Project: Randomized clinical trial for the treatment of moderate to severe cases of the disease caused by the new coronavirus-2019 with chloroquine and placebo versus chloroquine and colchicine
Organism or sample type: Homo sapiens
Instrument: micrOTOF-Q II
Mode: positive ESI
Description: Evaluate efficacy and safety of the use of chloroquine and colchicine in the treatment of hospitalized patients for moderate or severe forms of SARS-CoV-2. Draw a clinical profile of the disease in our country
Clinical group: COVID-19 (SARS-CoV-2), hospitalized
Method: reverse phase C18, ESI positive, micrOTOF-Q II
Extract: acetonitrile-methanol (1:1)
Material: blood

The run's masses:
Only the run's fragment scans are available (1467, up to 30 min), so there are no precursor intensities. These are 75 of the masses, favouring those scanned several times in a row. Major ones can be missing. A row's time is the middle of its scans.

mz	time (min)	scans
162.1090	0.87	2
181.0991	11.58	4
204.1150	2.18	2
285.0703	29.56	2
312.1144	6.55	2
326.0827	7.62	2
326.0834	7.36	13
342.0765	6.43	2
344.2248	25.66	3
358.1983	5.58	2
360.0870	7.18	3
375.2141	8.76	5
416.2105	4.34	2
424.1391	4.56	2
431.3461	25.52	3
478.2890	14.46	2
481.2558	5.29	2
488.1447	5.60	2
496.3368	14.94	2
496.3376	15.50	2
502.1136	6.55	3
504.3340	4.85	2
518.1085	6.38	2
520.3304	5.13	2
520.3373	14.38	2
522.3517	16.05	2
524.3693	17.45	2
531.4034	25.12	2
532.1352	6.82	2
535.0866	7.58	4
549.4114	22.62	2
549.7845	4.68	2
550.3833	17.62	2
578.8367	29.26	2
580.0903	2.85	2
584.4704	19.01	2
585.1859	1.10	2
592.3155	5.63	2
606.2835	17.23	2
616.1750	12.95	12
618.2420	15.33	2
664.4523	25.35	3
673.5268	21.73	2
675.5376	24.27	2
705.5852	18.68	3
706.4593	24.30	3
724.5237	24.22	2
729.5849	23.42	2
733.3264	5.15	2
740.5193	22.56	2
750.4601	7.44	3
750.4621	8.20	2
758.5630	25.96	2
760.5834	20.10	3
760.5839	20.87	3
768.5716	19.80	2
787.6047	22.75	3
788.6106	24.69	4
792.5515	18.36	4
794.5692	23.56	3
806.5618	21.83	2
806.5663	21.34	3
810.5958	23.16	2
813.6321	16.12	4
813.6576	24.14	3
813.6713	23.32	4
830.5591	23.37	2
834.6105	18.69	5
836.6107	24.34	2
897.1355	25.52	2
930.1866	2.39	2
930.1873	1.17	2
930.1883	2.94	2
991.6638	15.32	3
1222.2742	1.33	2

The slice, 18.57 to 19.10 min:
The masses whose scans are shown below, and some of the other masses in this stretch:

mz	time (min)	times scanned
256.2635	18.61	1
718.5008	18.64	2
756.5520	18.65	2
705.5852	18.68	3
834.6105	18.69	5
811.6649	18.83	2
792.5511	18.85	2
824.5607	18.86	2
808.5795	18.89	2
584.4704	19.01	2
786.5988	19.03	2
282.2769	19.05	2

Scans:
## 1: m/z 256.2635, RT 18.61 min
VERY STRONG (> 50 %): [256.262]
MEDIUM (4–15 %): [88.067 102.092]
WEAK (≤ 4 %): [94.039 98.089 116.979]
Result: Tentative composition C16H34NO+. This scan alone may not settle the call.

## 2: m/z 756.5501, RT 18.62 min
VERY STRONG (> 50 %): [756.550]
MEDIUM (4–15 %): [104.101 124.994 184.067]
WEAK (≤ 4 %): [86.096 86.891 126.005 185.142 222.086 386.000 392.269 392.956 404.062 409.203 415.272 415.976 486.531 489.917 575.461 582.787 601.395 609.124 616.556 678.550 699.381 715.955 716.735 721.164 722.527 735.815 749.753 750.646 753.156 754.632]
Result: Tentative composition C42H79NO8P+. This scan alone may not settle the call.

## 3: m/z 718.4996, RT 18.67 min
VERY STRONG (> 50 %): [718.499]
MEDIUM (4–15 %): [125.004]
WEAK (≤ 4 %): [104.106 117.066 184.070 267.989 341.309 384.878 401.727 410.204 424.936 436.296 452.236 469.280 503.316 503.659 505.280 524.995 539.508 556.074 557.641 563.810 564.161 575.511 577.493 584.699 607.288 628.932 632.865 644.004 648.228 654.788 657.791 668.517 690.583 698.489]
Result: Mass differences fit HF to 698.489. By mass alone: 104.106 C5H14NO+. Often a marker: 104.106 (choline); isomers are possible.

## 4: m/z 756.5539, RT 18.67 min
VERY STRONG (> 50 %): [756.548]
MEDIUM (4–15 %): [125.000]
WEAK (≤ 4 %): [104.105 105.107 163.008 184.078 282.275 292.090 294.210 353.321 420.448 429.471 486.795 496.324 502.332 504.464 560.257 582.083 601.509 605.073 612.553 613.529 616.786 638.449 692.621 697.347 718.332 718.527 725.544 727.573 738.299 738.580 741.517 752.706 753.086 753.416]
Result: Likely the lipid PC 34:3 (C42H78NO8P, [M+H]+).

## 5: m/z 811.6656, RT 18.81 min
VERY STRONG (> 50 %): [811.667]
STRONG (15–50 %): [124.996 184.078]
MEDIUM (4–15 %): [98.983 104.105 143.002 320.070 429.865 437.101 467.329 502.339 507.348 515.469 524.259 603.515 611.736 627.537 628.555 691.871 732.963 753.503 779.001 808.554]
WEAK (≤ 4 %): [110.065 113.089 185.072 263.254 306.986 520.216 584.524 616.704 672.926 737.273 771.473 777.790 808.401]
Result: Tentative composition C47H92N2O6P+.

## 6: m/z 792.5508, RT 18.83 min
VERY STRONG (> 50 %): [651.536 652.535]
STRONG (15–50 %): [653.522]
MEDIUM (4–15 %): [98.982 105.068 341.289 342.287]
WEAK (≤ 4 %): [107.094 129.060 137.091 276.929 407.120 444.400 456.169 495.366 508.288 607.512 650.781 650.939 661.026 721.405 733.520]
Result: PE 40:6, C45H78NO8P, [M+H]+; phosphatidylethanolamine by its class-specific fragments.
Peak assignments:
  651.536: C43H71O4+
  652.535: C39H75NO4P+
  653.522: C39H74O5P+

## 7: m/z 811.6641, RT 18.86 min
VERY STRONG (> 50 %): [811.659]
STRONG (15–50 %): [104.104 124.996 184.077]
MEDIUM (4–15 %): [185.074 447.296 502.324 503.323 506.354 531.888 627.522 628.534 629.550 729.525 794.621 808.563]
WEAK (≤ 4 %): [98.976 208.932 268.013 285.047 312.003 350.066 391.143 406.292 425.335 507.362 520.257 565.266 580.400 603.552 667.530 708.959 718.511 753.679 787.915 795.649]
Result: Tentative composition C47H92N2O6P+. Likely class: Sphingolipids.
Peak assignments:
  124.996: C4HN2O3+
  184.077: C12H10NO+
  447.296: C22H44N2O5P+
  502.324: C26H49NO6P+
  503.323: C25H48N2O6P+
  506.354: C26H53NO6P+
  627.522: C36H72N2O4P+
  811.659: C47H92N2O6P+ precursor

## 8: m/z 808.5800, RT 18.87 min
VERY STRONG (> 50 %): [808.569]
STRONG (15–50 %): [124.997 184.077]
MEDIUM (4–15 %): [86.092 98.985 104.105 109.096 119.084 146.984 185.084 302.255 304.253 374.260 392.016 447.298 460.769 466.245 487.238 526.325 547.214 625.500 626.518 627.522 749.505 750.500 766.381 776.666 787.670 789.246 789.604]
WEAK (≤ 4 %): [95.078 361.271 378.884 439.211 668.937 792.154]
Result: Tentative composition C46H83NO8P+.

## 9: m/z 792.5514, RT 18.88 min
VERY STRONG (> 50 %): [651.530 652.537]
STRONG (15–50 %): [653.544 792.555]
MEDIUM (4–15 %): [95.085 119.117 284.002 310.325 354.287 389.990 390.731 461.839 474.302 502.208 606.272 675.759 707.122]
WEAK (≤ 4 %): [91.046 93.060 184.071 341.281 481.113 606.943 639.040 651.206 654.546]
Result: phosphatidylethanolamine; PE 40:6; C45H78NO8P; [M+H]+.
Peak assignments:
  95.085: C7H11+
  652.537: C39H75NO4P+
  792.555: C45H79NO8P+ precursor

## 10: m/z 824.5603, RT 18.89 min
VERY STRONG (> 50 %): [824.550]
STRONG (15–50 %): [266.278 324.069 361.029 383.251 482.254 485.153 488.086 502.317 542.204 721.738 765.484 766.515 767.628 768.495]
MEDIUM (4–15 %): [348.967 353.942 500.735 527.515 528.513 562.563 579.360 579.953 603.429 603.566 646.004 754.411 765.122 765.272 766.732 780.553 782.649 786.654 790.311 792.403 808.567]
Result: Mass differences fit C4H8 to 768.495, C3H9N to 765.484.

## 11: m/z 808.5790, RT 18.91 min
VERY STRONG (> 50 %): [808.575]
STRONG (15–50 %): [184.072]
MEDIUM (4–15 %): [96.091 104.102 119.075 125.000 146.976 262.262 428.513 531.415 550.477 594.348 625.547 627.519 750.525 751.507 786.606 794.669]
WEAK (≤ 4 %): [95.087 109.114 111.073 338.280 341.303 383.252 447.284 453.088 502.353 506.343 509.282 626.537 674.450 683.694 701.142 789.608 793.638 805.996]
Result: Tentative composition C46H83NO8P+.
Peak assignments:
  125.000: C2H6O4P+
  184.072: C5H15NO4P+
  341.303: C21H41O3+
  447.284: C23H44O6P+
  531.415: C30H60O5P+
  594.348: C32H53NO7P+
  808.575: C46H83NO8P+ precursor

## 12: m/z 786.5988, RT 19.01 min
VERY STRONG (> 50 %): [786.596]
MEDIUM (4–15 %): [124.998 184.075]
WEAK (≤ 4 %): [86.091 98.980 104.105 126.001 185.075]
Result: Fragments are those of a phosphatidylcholine. Mass fits PC 36:2, C44H84NO8P, as [M+H]+. Only the total of carbons and double bonds is known.
Peak assignments:
  104.105: C5H14NO+
  184.075: C12H10NO+
  786.596: C44H85NO8P+ precursor

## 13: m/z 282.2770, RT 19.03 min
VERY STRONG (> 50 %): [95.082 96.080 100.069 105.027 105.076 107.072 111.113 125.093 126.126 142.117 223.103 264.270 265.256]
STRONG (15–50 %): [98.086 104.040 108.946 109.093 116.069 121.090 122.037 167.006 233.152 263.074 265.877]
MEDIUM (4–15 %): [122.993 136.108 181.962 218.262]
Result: Mass differences fit CH2O2 + H2O to 218.262. By mass alone: 126.126 C8H16N+. Tentative formulas, best first: C18H36NO+ 0.40.

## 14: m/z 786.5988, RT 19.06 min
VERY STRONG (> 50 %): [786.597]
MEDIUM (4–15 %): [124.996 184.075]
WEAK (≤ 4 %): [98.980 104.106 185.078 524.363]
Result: Fragments are those of a phosphatidylcholine. Mass fits PC 36:2, C44H84NO8P, as [M+H]+. Only the total of carbons and double bonds is known.
Peak assignments:
  104.106: C5H14NO+
  184.075: C12H10NO+
  786.597: C44H85NO8P+ precursor

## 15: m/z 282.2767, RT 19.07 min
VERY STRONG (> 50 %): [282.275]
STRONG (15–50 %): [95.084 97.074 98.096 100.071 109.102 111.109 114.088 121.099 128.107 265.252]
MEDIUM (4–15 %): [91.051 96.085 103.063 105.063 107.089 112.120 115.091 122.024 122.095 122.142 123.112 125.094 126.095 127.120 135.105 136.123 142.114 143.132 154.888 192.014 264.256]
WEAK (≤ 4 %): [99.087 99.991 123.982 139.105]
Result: Tentative composition C18H36NO+.

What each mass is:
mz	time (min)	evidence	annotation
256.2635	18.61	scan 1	tentatively C16H34NO+
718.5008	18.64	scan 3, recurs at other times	unlabelled (perhaps background, or a peak's tail)
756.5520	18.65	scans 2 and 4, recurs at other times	likely PC 34:3, C42H78NO8P [M+H]+ (perhaps background, or a peak's tail)
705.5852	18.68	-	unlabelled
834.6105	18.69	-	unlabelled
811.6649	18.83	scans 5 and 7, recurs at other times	tentatively C47H92N2O6P+ (perhaps background, or a peak's tail)
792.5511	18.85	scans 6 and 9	PE 40:6, C45H78NO8P [M+H]+
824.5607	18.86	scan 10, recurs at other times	unlabelled (perhaps background, or a peak's tail)
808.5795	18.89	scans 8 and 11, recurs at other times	tentatively C46H83NO8P+ (perhaps background, or a peak's tail)
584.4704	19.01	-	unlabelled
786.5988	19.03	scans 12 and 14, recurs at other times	PC 36:2, C44H84NO8P [M+H]+ (perhaps background, or a peak's tail)
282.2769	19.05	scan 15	tentatively C18H36NO+